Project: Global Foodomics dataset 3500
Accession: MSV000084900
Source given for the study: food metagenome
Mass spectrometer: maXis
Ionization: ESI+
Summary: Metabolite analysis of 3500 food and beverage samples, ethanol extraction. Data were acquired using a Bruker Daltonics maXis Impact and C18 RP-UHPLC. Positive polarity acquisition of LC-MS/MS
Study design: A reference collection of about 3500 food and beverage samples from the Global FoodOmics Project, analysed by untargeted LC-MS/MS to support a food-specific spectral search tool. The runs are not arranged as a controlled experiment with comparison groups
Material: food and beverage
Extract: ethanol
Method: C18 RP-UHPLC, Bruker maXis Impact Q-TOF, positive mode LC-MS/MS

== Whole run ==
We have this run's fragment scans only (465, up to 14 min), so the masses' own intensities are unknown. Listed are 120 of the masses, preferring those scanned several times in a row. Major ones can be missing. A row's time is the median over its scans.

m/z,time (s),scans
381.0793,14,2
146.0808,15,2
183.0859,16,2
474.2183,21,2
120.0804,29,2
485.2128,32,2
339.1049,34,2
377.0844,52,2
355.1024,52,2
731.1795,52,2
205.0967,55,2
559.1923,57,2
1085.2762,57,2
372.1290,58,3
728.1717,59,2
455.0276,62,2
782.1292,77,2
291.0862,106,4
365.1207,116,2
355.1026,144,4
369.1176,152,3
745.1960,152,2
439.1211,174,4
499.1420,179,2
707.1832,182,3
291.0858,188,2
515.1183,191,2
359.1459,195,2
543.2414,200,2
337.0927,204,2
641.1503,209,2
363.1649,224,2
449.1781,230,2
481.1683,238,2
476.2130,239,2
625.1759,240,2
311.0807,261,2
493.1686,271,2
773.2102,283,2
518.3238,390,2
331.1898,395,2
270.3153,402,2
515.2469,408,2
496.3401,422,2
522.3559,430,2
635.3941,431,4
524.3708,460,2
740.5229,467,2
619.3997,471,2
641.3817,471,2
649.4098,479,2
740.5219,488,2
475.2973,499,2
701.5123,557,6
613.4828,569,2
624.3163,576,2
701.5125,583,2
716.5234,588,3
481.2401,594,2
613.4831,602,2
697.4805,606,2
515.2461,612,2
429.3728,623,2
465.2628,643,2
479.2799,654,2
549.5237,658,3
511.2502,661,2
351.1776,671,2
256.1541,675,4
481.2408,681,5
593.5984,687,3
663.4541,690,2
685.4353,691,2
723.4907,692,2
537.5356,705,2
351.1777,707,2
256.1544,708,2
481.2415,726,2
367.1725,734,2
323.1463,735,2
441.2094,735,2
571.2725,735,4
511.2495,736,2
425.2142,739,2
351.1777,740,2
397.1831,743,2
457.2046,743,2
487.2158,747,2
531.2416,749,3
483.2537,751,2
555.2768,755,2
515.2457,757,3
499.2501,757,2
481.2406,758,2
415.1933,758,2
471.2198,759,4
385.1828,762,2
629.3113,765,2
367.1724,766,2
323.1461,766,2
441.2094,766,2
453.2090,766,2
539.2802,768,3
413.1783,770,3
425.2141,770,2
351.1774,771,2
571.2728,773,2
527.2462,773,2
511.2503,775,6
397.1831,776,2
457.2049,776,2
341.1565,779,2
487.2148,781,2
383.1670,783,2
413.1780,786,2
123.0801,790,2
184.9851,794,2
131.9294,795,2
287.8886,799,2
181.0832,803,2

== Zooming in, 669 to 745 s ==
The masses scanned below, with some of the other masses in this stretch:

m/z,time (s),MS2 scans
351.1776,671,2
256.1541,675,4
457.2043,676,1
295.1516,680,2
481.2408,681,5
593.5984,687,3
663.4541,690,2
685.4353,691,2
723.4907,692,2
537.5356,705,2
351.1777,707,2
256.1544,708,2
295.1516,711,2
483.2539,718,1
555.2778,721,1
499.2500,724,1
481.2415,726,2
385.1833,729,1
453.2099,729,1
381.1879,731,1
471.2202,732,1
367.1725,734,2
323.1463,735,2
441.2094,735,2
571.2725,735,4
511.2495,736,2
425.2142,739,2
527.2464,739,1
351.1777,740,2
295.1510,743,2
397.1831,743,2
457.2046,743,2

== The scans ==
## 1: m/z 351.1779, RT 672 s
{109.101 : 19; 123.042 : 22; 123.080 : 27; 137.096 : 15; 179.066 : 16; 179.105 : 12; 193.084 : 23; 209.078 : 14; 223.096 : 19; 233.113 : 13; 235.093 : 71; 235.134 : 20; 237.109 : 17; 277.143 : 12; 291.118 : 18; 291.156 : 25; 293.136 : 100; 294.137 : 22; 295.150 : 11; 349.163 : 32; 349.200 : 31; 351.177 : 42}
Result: C17H28NaO6+; most likely C17H28O6 as [M+Na]+. No structure assigned. Estimated probability 0.80.
Peaks: 109.101 C8H13+; 123.080 C8H11O+; 137.096 C9H13O+; 193.084 C9H14NaO3+; 223.096 C12H15O4+; 235.093 C11H16NaO4+; 277.143 C16H21O4+; 291.118 C14H20NaO5+; 291.156 C15H24NaO4+; 295.150 C14H24NaO5+; 351.177 precursor

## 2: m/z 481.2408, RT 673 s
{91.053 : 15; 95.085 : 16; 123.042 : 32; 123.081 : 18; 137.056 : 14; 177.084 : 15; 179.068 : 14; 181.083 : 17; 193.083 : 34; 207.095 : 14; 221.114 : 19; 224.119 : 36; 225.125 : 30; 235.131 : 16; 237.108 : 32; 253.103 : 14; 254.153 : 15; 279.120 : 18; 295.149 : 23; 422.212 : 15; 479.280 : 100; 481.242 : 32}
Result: Fragments with one fitting formula: 95.085 C7H11+.

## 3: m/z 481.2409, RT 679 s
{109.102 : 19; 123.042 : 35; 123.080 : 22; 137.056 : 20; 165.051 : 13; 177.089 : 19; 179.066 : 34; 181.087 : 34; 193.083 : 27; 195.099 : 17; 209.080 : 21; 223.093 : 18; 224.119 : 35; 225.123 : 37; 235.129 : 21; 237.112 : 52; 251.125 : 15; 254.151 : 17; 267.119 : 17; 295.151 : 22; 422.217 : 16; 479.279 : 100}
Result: Fragments with one fitting formula: 109.102 C8H13+.

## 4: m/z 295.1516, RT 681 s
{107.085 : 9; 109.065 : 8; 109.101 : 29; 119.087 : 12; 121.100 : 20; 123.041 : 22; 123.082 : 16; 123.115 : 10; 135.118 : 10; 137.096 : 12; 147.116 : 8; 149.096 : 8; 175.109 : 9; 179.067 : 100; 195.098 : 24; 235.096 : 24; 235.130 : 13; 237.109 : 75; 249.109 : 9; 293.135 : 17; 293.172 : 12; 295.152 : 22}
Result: Best ion formula, uncertain: C14H24NaO5+. A better scan would help confirm this. Estimated probability 0.77.
Chance of each structure for C14H24O5 [M+Na]+: 1,2-bis[(4S)-2,2-dimethyl-1,3-dioxolan-4-yl]but-3-en-2-ol, C=CC(O)(CC1COC(C)(C)O1)C1COC(C)(C)O1, p=12%; other, p=88%
Peaks: 107.085 C8H11+; 109.065 C7H9O+; 109.101 C8H13+; 121.100 C9H13+; 137.096 C9H13O+; 147.116 C11H15+; 149.096 C10H13O+; 175.109 C10H16NaO+; 179.067 C8H12NaO3+; 195.098 C9H16NaO3+; 235.130 C12H20NaO3+; 249.109 C12H18NaO4+; 295.152 precursor

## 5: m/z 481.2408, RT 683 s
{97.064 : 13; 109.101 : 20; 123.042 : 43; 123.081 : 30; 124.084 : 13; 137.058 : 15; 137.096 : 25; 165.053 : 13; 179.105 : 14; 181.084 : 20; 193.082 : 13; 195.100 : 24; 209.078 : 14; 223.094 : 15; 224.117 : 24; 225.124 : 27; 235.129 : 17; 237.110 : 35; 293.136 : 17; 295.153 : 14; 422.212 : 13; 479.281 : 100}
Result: Fragments with one fitting formula: 137.096 C9H13O+, 123.081 C8H11O+, 109.101 C8H13+.

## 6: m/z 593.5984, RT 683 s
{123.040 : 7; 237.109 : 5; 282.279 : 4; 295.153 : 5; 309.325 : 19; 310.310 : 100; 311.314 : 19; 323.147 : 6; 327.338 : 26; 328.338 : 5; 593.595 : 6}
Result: [M+H]+ of C38H76N2O2; a weak lead is CCCCCCCCCCCCCCCCCC(=O)NCCNC(=O)CCCCCCCCCCCCCCCCC or something close to it. Estimated probability 0.66.
Peaks: 282.279 C18H36NO+; 309.325 C20H41N2+; 310.310 C20H40NO+; 327.338 C20H43N2O+; 593.595 precursor

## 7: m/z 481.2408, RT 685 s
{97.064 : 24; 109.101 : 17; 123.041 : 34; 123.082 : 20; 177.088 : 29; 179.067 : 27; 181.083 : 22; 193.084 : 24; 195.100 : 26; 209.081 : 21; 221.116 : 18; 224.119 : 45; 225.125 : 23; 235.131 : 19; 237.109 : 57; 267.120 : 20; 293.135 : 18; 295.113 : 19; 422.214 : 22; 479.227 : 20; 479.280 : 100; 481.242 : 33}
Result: Fragments with one fitting formula: 109.101 C8H13+.

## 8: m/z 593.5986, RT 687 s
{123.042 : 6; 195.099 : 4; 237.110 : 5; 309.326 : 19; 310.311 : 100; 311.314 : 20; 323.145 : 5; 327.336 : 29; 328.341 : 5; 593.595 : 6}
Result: [M+H]+ of C38H76N2O2; a weak lead is CCCCCCCCCCCCCCCCCC(=O)NCCNC(=O)CCCCCCCCCCCCCCCCC or something close to it. A better scan would help confirm this. Estimated probability 0.63.
Peaks: 309.326 C20H41N2+; 310.311 C20H40NO+; 327.336 C20H43N2O+; 593.595 precursor

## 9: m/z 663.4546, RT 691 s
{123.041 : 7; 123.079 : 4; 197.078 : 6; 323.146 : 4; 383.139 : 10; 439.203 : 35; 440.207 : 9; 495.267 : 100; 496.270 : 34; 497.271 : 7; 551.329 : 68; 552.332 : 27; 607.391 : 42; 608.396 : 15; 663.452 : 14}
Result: C42H63O4P, seen as [M+H]+. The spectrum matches Tris(2,4-di-tert-butylphenyl)phosphate, CC(C)(C)c1ccc(OP(=O)(Oc2ccc(C(C)(C)C)cc2C(C)(C)C)Oc2ccc(C(C)(C)C)cc2C(C)(C)C)c(C(C)(C)C)c1 (MSI level 2). Belongs to Organic phosphoric acids and derivatives.
Peaks: 383.139 C22H24O4P+; 439.203 C26H32O4P+; 495.267 C30H40O4P+; 551.329 C34H48O4P+; 607.391 C38H56O4P+; 663.452 precursor

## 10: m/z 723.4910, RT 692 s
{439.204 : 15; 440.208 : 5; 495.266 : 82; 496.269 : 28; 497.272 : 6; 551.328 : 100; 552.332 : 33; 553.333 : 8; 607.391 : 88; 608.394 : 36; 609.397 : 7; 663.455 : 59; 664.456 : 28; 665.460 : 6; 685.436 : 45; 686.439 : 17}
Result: Best ion formula, uncertain: C39H73NaO8P+. A better scan would help confirm this. Much of the strong signal is not assigned to this ion.

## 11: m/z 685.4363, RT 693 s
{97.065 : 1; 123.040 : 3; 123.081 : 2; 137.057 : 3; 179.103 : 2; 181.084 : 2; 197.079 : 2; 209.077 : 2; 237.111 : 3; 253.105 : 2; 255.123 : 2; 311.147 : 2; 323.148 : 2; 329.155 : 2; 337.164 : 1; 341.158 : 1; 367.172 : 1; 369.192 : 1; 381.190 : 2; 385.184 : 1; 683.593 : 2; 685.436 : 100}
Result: Appears at about the same time as scan 9, and together they fit one molecule, C42H63O4P, as [M+H]+ there and [M+Na]+ here. The ion is then C42H63NaO4P+.

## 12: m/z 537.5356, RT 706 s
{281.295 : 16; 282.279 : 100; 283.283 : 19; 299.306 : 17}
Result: [M+H]+ of C34H68N2O2; a weak lead is N-[2-(hexadecanoylamino)ethyl]hexadecanamide, CCCCCCCCCCCCCCCC(=O)NCCNC(=O)CCCCCCCCCCCCCCC or something close to it. Estimated probability 0.68.
Peaks: 281.295 C18H37N2+; 282.279 C18H36NO+; 299.306 C18H39N2O+

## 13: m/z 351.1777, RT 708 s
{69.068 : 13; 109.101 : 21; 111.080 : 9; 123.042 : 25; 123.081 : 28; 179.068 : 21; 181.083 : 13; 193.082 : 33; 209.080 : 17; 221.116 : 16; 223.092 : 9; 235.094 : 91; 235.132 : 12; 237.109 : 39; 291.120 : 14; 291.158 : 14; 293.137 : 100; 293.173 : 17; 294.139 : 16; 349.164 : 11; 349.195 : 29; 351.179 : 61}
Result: Fragments with one fitting formula: 109.101 C8H13+.

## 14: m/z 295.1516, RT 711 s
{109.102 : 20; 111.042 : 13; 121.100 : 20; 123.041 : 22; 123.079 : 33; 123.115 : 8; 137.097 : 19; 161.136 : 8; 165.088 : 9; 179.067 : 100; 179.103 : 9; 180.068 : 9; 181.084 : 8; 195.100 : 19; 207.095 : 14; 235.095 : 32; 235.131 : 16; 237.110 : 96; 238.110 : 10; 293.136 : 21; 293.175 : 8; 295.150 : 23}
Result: Best ion formula, uncertain: C14H24NaO5+. A better scan would help confirm this. Estimated probability 0.78.
Chance of each structure for C14H24O5 [M+Na]+: 1,2-bis[(4S)-2,2-dimethyl-1,3-dioxolan-4-yl]but-3-en-2-ol, C=CC(O)(CC1COC(C)(C)O1)C1COC(C)(C)O1, p=12%; other, p=88%
Peaks: 109.102 C8H13+; 123.079 C6H12NaO+; 165.088 C8H14NaO2+; 179.067 C8H12NaO3+; 179.103 C9H16NaO2+; 181.084 C8H14NaO3+; 195.100 C9H16NaO3+; 235.131 C14H19O3+; 295.150 precursor

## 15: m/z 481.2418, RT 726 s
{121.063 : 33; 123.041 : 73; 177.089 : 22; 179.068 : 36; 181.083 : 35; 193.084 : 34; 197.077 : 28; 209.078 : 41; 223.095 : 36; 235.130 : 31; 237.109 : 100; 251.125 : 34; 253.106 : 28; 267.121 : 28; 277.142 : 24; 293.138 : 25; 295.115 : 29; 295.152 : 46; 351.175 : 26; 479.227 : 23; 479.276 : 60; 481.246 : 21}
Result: C23H38NaO9+; most likely C23H38O9 as [M+Na]+. No structure assigned. Estimated probability 0.76.
Peaks: 121.063 C6H10NaO+; 177.089 C9H14NaO2+; 179.068 C8H12NaO3+; 181.083 C8H14NaO3+; 197.077 C8H14NaO4+; 223.095 C12H15O4+; 235.130 C12H20NaO3+; 251.125 C12H20NaO4+; 253.106 C13H17O5+; 267.121 C14H19O5+; 277.142 C16H21O4+; 293.138 C16H21O5+; 295.115 C13H20NaO6+

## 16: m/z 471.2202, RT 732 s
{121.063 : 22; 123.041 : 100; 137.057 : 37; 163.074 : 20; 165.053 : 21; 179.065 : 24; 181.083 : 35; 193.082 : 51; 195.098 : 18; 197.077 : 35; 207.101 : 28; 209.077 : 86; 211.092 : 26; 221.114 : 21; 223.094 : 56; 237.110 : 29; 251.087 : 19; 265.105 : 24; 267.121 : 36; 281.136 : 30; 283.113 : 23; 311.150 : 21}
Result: Best ion formula, uncertain: C21H36NaO10+. Another ion of the same compound would help confirm this. Estimated probability 0.70.
Peaks: 121.063 C6H10NaO+; 165.053 C7H10NaO3+; 181.083 C8H14NaO3+; 193.082 C9H14NaO3+; 195.098 C9H16NaO3+; 197.077 C8H14NaO4+; 207.101 C12H15O3+; 221.114 C11H18NaO3+; 223.094 C10H16NaO4+; 251.087 C11H16NaO5+; 265.105 C12H18NaO5+; 267.121 C12H20NaO5+; 281.136 C13H22NaO5+; 311.150 C16H23O6+

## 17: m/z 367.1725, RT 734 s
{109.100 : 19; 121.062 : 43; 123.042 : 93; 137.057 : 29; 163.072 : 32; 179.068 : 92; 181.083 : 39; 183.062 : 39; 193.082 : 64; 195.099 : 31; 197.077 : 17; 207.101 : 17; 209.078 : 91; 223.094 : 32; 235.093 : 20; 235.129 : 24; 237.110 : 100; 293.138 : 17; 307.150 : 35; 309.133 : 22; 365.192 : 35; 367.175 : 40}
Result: Best ion formula, uncertain: C17H28NaO7+. This spectrum alone may not be enough to confirm it. Estimated probability 0.68.
Peaks: 109.100 C8H13+; 121.062 C6H10NaO+; 179.068 C8H12NaO3+; 181.083 C8H14NaO3+; 183.062 C7H12NaO4+; 195.099 C9H16NaO3+; 207.101 C12H15O3+; 223.094 C10H16NaO4+; 235.093 C11H16NaO4+; 235.129 C12H20NaO3+; 293.138 C16H21O5+; 307.150 C15H24NaO5+; 367.175 precursor

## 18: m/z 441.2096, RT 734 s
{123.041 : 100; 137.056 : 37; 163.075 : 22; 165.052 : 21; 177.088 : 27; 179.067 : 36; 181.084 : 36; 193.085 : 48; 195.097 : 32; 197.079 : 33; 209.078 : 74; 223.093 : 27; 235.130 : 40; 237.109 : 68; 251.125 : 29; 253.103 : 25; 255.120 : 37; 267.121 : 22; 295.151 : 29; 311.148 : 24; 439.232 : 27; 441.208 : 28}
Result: C20H34NaO9+; most likely C20H34O9 as [M+Na]+. No structure assigned. A better scan would help confirm this. Estimated probability 0.79.
Peaks: 163.075 C10H11O2+; 165.052 C7H10NaO3+; 177.088 C9H14NaO2+; 179.067 C8H12NaO3+; 181.084 C8H14NaO3+; 193.085 C11H13O3+; 223.093 C10H16NaO4+; 235.130 C12H20NaO3+; 251.125 C12H20NaO4+; 253.103 C11H18NaO5+; 255.120 C11H20NaO5+; 267.121 C12H20NaO5+; 295.151 C14H24NaO5+; 311.148 C16H23O6+; 441.208 precursor

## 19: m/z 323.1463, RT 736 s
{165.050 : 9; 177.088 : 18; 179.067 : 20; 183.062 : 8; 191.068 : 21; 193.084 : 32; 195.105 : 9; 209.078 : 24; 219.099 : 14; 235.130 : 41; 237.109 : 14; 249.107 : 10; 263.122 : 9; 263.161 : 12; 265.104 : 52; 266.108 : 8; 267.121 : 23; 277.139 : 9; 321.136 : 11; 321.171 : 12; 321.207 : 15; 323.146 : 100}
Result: C15H24NaO6+; most likely C15H24O6 as [M+Na]+. No structure assigned. A better scan would help confirm this. Estimated probability 0.83.
Peaks: 177.088 C9H14NaO2+; 179.067 C8H12NaO3+; 183.062 C7H12NaO4+; 191.068 C9H12NaO3+; 219.099 C11H16NaO3+; 235.130 C12H20NaO3+; 265.104 C12H18NaO5+; 323.146 precursor

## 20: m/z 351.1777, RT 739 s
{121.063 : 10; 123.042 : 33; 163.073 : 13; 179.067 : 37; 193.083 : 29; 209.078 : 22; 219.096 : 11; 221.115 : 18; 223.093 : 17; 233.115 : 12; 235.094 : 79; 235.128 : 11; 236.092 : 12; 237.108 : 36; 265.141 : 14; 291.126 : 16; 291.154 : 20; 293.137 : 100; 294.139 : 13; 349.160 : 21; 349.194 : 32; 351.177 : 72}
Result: C17H28NaO6+; most likely C17H28O6 as [M+Na]+. No structure assigned. Estimated probability 0.83.
Peaks: 121.063 C6H10NaO+; 163.073 C8H12NaO2+; 179.067 C8H12NaO3+; 193.083 C9H14NaO3+; 221.115 C11H18NaO3+; 223.093 C10H16NaO4+; 233.115 C12H18NaO3+; 235.094 C11H16NaO4+; 265.141 C13H22NaO4+; 351.177 precursor

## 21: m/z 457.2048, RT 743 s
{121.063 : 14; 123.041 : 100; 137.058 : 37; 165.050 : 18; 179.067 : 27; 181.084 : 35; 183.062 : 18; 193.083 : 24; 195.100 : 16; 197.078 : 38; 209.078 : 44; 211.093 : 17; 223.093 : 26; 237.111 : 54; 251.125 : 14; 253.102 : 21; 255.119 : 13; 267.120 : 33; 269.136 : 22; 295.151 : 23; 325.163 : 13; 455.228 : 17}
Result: C20H34NaO10+; most likely C20H34O10 as [M+Na]+. No structure assigned. A better scan would help confirm this. Estimated probability 0.80.
Peaks: 121.063 C6H10NaO+; 179.067 C8H12NaO3+; 183.062 C7H12NaO4+; 193.083 C9H14NaO3+; 195.100 C9H16NaO3+; 197.078 C8H14NaO4+; 211.093 C9H16NaO4+; 223.093 C10H16NaO4+; 251.125 C12H20NaO4+; 255.119 C11H20NaO5+; 267.120 C12H20NaO5+; 269.136 C12H22NaO5+; 295.151 C14H24NaO5+

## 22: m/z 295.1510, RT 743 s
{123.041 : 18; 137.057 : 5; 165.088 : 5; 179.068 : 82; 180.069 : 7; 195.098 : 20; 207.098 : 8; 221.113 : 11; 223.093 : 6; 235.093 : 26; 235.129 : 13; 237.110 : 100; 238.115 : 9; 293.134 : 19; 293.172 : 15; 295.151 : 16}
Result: Best ion formula, uncertain: C14H24NaO5+. Estimated probability 0.80.
Chance of each structure for C14H24O5 [M+Na]+: 1,2-bis[(4S)-2,2-dimethyl-1,3-dioxolan-4-yl]but-3-en-2-ol, C=CC(O)(CC1COC(C)(C)O1)C1COC(C)(C)O1, p=16%; other, p=84%
Peaks: 165.088 C8H14NaO2+; 179.068 C8H12NaO3+; 195.098 C9H16NaO3+; 207.098 C10H16NaO3+; 223.093 C10H16NaO4+; 235.093 C11H16NaO4+; 235.129 C12H20NaO3+; 295.151 precursor

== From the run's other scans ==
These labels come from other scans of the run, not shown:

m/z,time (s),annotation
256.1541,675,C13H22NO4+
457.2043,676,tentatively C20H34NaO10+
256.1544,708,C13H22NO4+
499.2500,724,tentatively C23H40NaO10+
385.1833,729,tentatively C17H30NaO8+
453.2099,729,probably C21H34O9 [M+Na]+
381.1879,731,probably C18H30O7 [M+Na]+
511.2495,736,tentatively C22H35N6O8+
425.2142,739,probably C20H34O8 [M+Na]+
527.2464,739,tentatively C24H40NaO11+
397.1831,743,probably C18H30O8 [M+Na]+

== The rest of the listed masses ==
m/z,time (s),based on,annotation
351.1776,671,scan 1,probably C17H28O6 [M+Na]+
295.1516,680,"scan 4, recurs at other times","tentatively C14H24NaO5+ (perhaps background, or a peak's tail)"
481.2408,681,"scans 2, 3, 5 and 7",unlabelled
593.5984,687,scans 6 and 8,"tentatively CCCCCCCCCCCCCCCCCC(=O)NCCNC(=O)CCCCCCCCCCCCCCCCC or an isomer, C38H76N2O2 [M+H]+, usually a lab contaminant"
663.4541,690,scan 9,"putatively Tris(2,4-di-tert-butylphenyl)phosphate, C42H63O4P [M+H]+, usually a lab contaminant"
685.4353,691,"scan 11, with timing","probably [M+Na]+ of the molecule that gives 663.4541 (putatively Tris(2,4-di-tert-butylphenyl)phosphate), usually a lab contaminant"
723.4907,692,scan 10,tentatively C39H73NaO8P+ (the spectrum may be mixed)
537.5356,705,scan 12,"tentatively N-[2-(hexadecanoylamino)ethyl]hexadecanamide or an isomer, C34H68N2O2 [M+H]+, usually a lab contaminant"
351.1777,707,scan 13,unlabelled
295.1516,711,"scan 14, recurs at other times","tentatively C14H24NaO5+ (perhaps background, or a peak's tail)"
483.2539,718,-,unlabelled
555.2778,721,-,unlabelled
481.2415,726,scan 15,probably C23H38O9 [M+Na]+
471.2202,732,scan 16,tentatively C21H36NaO10+
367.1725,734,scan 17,tentatively C17H28NaO7+
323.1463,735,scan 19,probably C15H24O6 [M+Na]+
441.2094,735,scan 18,probably C20H34O9 [M+Na]+
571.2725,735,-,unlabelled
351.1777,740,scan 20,probably C17H28O6 [M+Na]+
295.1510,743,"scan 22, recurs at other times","tentatively C14H24NaO5+ (perhaps background, or a peak's tail)"
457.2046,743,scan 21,probably C20H34O10 [M+Na]+

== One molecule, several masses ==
- At 690 s, 2 masses probably come from one molecule, putatively Tris(2,4-di-tert-butylphenyl)phosphate (C42H63O4P), usually a lab contaminant: 663.4541 [M+H]+ and 685.4353 [M+Na]+.